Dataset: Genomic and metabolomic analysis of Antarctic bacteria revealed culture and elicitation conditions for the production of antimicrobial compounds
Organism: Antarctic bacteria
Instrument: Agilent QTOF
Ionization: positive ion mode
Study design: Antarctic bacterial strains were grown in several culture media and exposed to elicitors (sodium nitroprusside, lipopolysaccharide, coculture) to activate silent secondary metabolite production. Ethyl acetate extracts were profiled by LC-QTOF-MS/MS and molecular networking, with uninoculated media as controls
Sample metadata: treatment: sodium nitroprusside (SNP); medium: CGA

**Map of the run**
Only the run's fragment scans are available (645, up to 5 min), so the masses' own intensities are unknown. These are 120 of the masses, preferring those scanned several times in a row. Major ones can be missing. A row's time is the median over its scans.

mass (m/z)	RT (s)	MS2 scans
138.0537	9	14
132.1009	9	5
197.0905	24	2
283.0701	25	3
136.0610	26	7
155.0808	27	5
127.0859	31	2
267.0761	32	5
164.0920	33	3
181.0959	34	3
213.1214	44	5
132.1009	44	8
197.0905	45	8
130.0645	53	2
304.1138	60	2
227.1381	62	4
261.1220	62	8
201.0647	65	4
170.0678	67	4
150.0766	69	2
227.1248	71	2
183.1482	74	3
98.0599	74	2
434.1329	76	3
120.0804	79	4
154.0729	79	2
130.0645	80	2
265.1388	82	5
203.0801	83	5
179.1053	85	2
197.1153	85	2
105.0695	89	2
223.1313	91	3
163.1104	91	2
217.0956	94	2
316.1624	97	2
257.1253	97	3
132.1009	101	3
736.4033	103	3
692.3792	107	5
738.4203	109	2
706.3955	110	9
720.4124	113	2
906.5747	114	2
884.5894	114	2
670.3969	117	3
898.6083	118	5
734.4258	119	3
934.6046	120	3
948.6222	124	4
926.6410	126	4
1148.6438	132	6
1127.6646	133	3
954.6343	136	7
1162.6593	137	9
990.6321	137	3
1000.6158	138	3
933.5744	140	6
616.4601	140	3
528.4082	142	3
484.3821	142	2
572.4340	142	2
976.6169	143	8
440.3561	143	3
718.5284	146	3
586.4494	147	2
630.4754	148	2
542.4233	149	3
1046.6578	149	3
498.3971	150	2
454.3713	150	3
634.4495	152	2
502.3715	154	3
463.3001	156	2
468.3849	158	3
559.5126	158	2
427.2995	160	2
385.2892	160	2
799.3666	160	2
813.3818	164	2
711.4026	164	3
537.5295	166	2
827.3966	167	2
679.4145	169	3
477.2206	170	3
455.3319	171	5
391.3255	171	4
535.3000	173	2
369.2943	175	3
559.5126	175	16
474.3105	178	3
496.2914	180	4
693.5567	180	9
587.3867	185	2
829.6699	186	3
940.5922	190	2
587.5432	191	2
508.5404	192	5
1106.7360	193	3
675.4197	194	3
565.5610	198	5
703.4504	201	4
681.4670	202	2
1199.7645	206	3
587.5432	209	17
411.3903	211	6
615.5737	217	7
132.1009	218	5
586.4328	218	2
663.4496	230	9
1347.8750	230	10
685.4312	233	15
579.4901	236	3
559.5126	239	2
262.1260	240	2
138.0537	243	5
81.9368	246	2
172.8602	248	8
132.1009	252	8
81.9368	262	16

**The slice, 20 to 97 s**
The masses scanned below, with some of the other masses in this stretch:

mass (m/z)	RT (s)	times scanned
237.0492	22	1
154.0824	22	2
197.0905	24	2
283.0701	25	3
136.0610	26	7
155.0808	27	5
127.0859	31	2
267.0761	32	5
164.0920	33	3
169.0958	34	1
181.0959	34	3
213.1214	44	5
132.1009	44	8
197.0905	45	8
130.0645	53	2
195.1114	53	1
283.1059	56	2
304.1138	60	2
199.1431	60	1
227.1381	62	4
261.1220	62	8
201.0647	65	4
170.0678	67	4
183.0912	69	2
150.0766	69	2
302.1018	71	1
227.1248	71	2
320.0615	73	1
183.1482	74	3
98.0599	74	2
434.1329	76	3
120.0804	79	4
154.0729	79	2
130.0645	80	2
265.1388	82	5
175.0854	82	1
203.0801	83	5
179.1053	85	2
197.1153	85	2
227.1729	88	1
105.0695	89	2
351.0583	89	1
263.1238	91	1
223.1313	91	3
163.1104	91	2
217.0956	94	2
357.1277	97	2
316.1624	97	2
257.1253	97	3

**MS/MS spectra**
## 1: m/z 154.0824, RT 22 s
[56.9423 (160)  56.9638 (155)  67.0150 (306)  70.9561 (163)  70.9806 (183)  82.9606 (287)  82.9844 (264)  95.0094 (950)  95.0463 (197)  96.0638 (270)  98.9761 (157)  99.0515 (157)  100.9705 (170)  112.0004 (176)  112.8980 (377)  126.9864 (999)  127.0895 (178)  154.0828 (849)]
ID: Best ion formula, uncertain: C6H13NNaO2+. This ion alone may not settle the call. Much of the strong signal is not assigned to this ion.

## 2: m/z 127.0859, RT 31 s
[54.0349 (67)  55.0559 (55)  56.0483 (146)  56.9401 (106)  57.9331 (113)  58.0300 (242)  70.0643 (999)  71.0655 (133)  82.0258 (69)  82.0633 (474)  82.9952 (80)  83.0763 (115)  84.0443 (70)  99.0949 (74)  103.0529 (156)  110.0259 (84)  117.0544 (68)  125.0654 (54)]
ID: C6H11N2O+; most likely C6H10N2O as [M+H]+. No structure assigned. A better scan would help confirm this.
Peak assignments:
54.0349 C3H4N+ loss of C3H7NO
56.0483 C3H6N+ loss of C3H5NO
58.0300 C2H4NO+ loss of C4H7N
70.0643 C4H8N+ loss of C2H3NO
82.0633 C5H8N+ loss of CH3NO
84.0443 C4H6NO+ loss of C2H5N

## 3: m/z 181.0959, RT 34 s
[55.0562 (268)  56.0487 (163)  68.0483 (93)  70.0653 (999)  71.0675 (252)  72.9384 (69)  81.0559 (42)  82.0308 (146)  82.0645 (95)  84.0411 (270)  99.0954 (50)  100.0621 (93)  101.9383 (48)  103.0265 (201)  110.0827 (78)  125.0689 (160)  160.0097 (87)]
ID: Ion formula C9H13N2O2+; adduct and structure open. A better scan would help confirm this.
Peak assignments:
56.0487 C3H6N+
68.0483 C4H6N+
70.0653 C4H8N+
82.0645 C5H8N+ loss of C4H5NO2
125.0689 C6H9N2O+ loss of C3H4O

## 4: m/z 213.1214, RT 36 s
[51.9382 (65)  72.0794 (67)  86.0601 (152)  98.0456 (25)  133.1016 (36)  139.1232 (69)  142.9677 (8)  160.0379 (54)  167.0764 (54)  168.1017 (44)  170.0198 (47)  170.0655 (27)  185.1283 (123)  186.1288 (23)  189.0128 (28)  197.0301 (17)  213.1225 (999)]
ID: C10H17N2O3+; most likely C10H16N2O3 as [M+H]+. No structure assigned. A better scan would help confirm this.
Chance of each structure for C10H16N2O3 [M+H]+:
CC(C)C1NC(=O)C2CC(O)CN2C1=O: 0.43
CC(C)C1NC(=O)C2C(O)CCN2C1=O: 0.06
other: 0.51
Peak assignments:
72.0794 C4H10N+
86.0601 C4H8NO+
139.1232 C8H15N2+ loss of C2H2O3
168.1017 C9H14NO2+ loss of CH3NO
185.1283 C9H17N2O2+ loss of CO
213.1225 C10H17N2O3+ precursor

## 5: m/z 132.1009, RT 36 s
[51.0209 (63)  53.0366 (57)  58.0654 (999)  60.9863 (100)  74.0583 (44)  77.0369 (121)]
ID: Ion formula C6H14NO2+; adduct and structure open. A better scan would help confirm this.
Chance of each structure:
(3-hydroxy-2-oxopropyl)-trimethylazanium, C[N+](C)(C)CC(=O)CO as [M]+: 0.04
Alanine betaine, CC(C(=O)[O-])[N+](C)(C)C as [M]+: 0.04
(2-methoxy-2-oxoethyl)-trimethylazanium, COC(=O)C[N+](C)(C)C as [M]+: 0.03
other: 0.89
Peak assignments:
58.0654 C3H8N+ loss of C3H6O2
74.0583 C3H8NO+ loss of C3H6O

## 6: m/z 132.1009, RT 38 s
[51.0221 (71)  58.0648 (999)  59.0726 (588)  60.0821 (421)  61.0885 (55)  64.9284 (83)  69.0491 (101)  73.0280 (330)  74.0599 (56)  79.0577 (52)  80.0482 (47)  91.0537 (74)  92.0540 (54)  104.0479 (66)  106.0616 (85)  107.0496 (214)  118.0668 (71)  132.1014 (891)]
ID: C6H14NO2+; most likely C6H13NO2 as [M+H]+. No structure assigned.
Chance of each structure for C6H13NO2 [M+H]+:
Beta-alanine betaine, C[N+](C)(C)CCC(=O)[O-]: 0.54
other: 0.46
Peak assignments:
51.0221 C4H3+
58.0648 C3H8N+ loss of C3H6O2
60.0821 C3H10N+ loss of C3H4O2
73.0280 C3H5O2+ loss of C3H9N
74.0599 C3H8NO+ loss of C3H6O
80.0482 C5H6N+
132.1014 C6H14NO2+ precursor

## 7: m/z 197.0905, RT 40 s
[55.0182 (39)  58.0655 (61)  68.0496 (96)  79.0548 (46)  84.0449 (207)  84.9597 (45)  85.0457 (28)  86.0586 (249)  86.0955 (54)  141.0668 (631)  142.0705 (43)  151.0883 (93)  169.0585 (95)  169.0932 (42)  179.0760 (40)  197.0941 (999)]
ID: Candidate ion formulas, none certain: C9H13N2O3+, score 0.89. If right, neutral C9H12N2O3, [M+H]+. If C9H13N2O3+: assigned ions: 169.0585 C7H9N2O3+, 141.0668 C6H9N2O2+, 86.0586 C4H8NO+, 84.0449 C4H6NO+, 79.0548 C6H7+, 68.0496 C4H6N+, 58.0655 C3H8N+, 55.0182 C3H3O+. Mass differences fit C2H4 to 169.0585, C5H7NO3 to 68.0496.

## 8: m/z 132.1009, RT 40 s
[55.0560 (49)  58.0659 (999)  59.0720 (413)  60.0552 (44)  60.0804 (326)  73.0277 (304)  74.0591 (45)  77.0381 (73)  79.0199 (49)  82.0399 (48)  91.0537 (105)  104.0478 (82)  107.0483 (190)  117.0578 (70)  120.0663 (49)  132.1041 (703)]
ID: Candidate ion formulas, none certain: C6H14NO2+, score 0.53. If C6H14NO2+: fragments: 74.0591 C3H8NO+, 73.0277 C3H5O2+, 60.0804 C3H10N+, 58.0659 C3H8N+. Mass differences fit C3H9N to 73.0277.

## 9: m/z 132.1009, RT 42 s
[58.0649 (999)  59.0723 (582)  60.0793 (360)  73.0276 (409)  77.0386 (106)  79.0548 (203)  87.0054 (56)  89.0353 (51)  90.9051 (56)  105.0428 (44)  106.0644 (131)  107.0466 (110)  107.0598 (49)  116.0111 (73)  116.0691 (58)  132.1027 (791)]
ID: C6H14NO2+; most likely C6H13NO2 as [M+H]+. No structure assigned.
Chance of each structure for C6H13NO2 [M+H]+:
Beta-alanine betaine, C[N+](C)(C)CCC(=O)[O-]: 0.55
other: 0.45
Peak assignments:
58.0649 C3H8N+ loss of C3H6O2
60.0793 C3H10N+ loss of C3H4O2
73.0276 C3H5O2+ loss of C3H9N
79.0548 C6H7+ loss of 2 H2O + NH3
116.0691 C5H10NO2+ loss of CH4
132.1027 C6H14NO2+ precursor

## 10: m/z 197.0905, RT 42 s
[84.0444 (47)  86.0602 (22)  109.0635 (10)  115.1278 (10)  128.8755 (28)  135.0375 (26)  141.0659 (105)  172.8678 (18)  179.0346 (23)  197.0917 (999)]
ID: Ion formula C9H13N2O3+; adduct and structure open. A better scan would help confirm this.
Chance of each structure:
CC=C1NC(=O)C2CC(O)CN2C1=O as [M+H]+ (in silico): 0.10
O=C1NC(CCO)C(=O)N2CC(O)CC12 as [M+H-H2O]+: 0.05
other: 0.85
Peak assignments:
84.0444 C4H6NO+
86.0602 C4H8NO+
109.0635 C7H9O+ loss of C2H4N2O2
141.0659 C6H9N2O2+ loss of C3H4O
197.0917 C9H13N2O3+ precursor

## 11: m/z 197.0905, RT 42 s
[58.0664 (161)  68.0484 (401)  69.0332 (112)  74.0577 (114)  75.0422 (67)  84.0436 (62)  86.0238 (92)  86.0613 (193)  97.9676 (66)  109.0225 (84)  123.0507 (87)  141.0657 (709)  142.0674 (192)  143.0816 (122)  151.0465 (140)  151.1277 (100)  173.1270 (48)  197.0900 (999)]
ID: Best ion formula, uncertain: C9H13N2O3+.
Chance of each structure for C9H12N2O3 [M+H]+:
ethyl 3-amino-6-methoxypyridine-2-carboxylate, CCOC(=O)c1nc(OC)ccc1N: 0.14
other: 0.86
Peak assignments:
58.0664 C3H8N+
68.0484 C4H6N+
69.0332 C4H5O+
75.0422 C3H7O2+
84.0436 C4H6NO+
86.0238 C3H4NO2+
86.0613 C4H8NO+
141.0657 C6H9N2O2+ loss of C3H4O
143.0816 C6H11N2O2+ loss of C3H2O
197.0900 C9H13N2O3+ precursor

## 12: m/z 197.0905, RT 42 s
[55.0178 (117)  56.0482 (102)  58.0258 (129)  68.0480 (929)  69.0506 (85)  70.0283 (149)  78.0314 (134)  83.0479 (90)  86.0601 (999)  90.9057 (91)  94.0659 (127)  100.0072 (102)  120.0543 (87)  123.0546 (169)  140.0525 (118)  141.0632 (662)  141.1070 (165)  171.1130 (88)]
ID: Best ion formula, uncertain: C9H13N2O3+.
Peak assignments:
55.0178 C3H3O+
56.0482 C3H6N+
68.0480 C4H6N+
70.0283 C3H4NO+
83.0479 C5H7O+
86.0601 C4H8NO+
94.0659 C6H8N+
123.0546 C6H7N2O+ loss of C3H6O2

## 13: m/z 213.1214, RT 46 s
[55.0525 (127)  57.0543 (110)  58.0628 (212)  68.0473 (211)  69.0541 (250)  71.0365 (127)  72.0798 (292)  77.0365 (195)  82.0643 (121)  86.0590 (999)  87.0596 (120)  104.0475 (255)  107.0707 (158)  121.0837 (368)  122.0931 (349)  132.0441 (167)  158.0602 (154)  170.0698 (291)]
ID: C10H17N2O3+; most likely C10H16N2O3 as [M+H]+. No structure assigned. Class: Carboxylic acids and derivatives. A better scan would help confirm this.
Chance of each structure for C10H16N2O3 [M+H]+:
CC(C)C1NC(=O)C2CC(O)CN2C1=O: 0.44
CC(C)C1NC(=O)C2C(O)CCN2C1=O: 0.09
other: 0.47
Peak assignments:
55.0525 C4H7+
72.0798 C4H10N+
82.0643 C5H8N+
86.0590 C4H8NO+
107.0707 C4H11O3+
132.0441 C8H6NO+

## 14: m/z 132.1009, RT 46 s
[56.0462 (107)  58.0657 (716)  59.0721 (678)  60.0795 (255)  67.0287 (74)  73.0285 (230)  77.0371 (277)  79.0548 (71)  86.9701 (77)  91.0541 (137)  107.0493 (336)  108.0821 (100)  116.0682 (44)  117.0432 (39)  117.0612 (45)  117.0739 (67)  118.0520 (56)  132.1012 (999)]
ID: Ion formula C6H14NO2+; adduct and structure open. A better scan would help confirm this.
Chance of each structure:
(2-hydroxy-3-oxopropyl)-trimethylazanium, C[N+](C)(C)CC(O)C=O as [M]+: 0.17
Beta-alanine betaine, C[N+](C)(C)CCC(=O)[O-] as [M+H]+: 0.13
other: 0.70
Peak assignments:
58.0657 C3H8N+ loss of C3H6O2
60.0795 C3H10N+ loss of C3H4O2
73.0285 C3H5O2+ loss of C3H9N
79.0548 C6H7+ loss of 2 H2O + NH3
132.1012 C6H14NO2+ precursor

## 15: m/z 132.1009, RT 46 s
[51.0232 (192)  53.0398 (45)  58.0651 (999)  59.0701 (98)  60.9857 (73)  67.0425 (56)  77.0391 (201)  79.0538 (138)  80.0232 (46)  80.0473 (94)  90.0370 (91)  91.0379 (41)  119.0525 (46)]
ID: Ion formula C6H14NO2+; adduct and structure open. A better scan would help confirm this.
Peak assignments:
51.0232 C4H3+
53.0398 C4H5+
58.0651 C3H8N+ loss of C3H6O2
79.0538 C6H7+ loss of 2 H2O + NH3

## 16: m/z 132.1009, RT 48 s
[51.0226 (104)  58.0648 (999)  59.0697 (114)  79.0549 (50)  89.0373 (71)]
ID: C6H14NO2+; most likely C6H13NO2 as [M+H]+. No structure assigned.
Chance of each structure:
Alanine betaine, CC(C(=O)[O-])[N+](C)(C)C as [M+H]+: 0.29
(2-methoxy-2-oxoethyl)-trimethylazanium, COC(=O)C[N+](C)(C)C as [M]+: 0.07
Beta-alanine betaine, C[N+](C)(C)CCC(=O)[O-] as [M+H]+: 0.04
(3-hydroxy-2-oxopropyl)-trimethylazanium, C[N+](C)(C)CC(=O)CO as [M]+: 0.04
other: 0.56
Peak assignments:
51.0226 C4H3+
58.0648 C3H8N+ loss of C3H6O2
79.0549 C6H7+ loss of 2 H2O + NH3

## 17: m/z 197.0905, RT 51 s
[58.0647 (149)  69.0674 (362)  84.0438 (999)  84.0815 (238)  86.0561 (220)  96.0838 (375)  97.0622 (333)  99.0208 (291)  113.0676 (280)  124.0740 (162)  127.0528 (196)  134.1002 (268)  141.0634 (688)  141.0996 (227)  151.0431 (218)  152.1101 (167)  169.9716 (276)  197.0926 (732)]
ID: Ion formula C9H13N2O3+; adduct and structure open. A better scan would help confirm this. Much of the strong signal is not assigned to this ion.

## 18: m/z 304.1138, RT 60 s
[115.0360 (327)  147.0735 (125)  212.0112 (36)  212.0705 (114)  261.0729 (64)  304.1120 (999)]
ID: Best ion formula, uncertain: C14H19NNaO5+.
Peak assignments:
115.0360 C3H8NaO3+
212.0705 C13H10NO2+
261.0729 C12H14NaO5+ loss of C2H5N
304.1120 C14H19NNaO5+ precursor

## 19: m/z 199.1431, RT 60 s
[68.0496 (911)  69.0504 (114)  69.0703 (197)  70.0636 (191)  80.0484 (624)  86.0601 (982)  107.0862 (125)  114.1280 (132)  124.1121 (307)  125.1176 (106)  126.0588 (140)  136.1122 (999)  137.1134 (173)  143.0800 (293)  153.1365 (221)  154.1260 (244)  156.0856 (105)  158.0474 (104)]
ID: Best ion formula, uncertain: C10H19N2O2+. May be an in-source fragment.
Peak assignments:
68.0496 C4H6N+
69.0703 C5H9+
70.0636 C4H8N+
80.0484 C5H6N+
86.0601 C4H8NO+
107.0862 C8H11+ loss of C2H8N2O2
114.1280 C7H16N+ loss of C3H3NO2
124.1121 C8H14N+ loss of C2H5NO2
136.1122 C9H14N+ loss of CH5NO2
143.0800 C6H11N2O2+ loss of C4H8
153.1365 C9H17N2+ loss of CH2O2

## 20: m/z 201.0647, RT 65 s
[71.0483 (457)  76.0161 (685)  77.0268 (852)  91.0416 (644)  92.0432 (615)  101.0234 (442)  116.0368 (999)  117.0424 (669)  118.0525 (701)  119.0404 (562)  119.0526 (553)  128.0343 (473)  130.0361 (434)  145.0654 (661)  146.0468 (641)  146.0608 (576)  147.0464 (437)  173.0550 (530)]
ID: Candidate ion formulas, none certain: C11H9N2O2+, score 0.94. If C11H9N2O2+: peaks explained: 146.0608 C9H8NO+, 145.0654 C10H9O+.

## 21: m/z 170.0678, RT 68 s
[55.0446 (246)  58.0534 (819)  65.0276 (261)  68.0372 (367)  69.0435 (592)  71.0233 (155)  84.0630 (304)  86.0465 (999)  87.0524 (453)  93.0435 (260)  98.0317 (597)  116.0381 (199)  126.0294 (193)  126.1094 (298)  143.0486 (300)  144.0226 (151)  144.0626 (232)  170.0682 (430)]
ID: Small ions: 71.0233 C2H3N2O+, 69.0435 C3H5N2+.

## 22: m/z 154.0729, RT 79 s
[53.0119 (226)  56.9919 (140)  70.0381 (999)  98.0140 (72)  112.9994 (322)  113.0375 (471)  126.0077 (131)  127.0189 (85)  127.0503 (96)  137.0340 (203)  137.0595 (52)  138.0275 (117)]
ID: Best ion formula, uncertain: C5H8N5O+. A better scan would help confirm this.

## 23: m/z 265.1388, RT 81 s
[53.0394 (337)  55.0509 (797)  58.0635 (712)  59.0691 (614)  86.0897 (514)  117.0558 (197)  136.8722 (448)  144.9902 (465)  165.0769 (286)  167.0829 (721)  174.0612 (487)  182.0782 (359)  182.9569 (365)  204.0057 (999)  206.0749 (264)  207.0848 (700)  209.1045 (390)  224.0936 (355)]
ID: Small ions: 58.0635 C3H8N+, 53.0394 C4H5+.

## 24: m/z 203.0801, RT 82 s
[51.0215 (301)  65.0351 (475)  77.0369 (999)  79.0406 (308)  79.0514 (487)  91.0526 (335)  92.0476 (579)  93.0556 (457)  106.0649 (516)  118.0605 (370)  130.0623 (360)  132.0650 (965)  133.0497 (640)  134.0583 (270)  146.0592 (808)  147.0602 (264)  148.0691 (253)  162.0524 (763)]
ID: Small ions: 132.0650 C5H10NO3+, 106.0649 C7H8N+.

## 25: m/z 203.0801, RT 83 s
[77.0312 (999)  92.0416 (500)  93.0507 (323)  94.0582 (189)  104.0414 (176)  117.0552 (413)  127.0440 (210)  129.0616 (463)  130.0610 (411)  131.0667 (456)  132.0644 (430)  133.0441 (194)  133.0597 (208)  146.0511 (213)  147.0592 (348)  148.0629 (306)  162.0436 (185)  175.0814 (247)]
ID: Unassigned.

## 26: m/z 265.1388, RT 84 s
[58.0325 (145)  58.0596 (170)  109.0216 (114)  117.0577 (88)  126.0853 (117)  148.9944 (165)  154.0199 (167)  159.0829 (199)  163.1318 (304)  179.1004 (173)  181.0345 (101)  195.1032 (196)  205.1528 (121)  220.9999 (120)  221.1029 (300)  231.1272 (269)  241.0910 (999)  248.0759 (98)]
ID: Best ion formula, uncertain: C13H22NaO4+. This ion alone may not settle the call. Much of the strong signal is not assigned to this ion.

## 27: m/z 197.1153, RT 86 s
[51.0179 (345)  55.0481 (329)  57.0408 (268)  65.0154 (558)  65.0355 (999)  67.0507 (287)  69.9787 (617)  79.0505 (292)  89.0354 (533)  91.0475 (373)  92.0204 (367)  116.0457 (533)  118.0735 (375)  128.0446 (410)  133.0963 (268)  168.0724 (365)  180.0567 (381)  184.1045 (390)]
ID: Best ion formula, uncertain: C11H17O3+. A better scan would help confirm this. Much of the strong signal is not assigned to this ion.

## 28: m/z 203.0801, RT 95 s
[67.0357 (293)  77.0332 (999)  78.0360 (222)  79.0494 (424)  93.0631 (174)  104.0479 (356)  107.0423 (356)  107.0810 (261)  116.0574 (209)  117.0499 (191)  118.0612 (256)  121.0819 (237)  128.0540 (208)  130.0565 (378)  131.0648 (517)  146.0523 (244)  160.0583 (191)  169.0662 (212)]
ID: Best ion formula, uncertain: C11H11N2O2+. This ion alone may not settle the call. Much of the strong signal is not assigned to this ion.

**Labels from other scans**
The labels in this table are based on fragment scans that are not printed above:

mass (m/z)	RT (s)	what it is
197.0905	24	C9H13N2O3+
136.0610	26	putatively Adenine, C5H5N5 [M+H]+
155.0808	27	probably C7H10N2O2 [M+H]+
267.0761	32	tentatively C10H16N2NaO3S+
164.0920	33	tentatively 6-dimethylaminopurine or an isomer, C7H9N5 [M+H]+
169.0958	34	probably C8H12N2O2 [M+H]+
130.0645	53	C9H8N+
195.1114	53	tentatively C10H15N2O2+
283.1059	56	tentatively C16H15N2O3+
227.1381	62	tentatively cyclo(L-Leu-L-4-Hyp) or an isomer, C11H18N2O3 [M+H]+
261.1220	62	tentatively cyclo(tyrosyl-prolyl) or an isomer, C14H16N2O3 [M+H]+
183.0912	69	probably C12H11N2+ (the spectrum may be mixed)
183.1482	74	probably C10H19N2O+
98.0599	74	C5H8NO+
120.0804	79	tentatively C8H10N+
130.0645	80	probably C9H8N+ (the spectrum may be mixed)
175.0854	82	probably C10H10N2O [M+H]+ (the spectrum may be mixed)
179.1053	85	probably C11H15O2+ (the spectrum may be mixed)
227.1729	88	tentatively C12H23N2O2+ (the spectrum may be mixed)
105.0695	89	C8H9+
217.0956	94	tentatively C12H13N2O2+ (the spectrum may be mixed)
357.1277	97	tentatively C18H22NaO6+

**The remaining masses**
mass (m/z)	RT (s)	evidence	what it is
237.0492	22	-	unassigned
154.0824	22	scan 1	tentatively C6H13NNaO2+ (the spectrum may be mixed)
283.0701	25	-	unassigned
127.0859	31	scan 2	probably C6H10N2O [M+H]+
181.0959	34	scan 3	probably C9H13N2O2+
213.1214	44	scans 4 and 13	probably C10H16N2O3 [M+H]+
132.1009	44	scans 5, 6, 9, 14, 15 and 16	probably C6H13NO2 [M+H]+
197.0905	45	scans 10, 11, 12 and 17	probably C9H13N2O3+
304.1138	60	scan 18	tentatively C14H19NNaO5+
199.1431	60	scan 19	tentatively C10H19N2O2+
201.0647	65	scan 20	unassigned
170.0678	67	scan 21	unassigned
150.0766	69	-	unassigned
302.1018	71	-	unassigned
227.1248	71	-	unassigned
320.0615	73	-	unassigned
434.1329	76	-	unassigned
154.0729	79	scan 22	tentatively C5H8N5O+
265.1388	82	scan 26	tentatively C13H22NaO4+ (the spectrum may be mixed)
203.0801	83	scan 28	tentatively C11H11N2O2+ (the spectrum may be mixed)
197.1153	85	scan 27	tentatively C11H17O3+ (the spectrum may be mixed)
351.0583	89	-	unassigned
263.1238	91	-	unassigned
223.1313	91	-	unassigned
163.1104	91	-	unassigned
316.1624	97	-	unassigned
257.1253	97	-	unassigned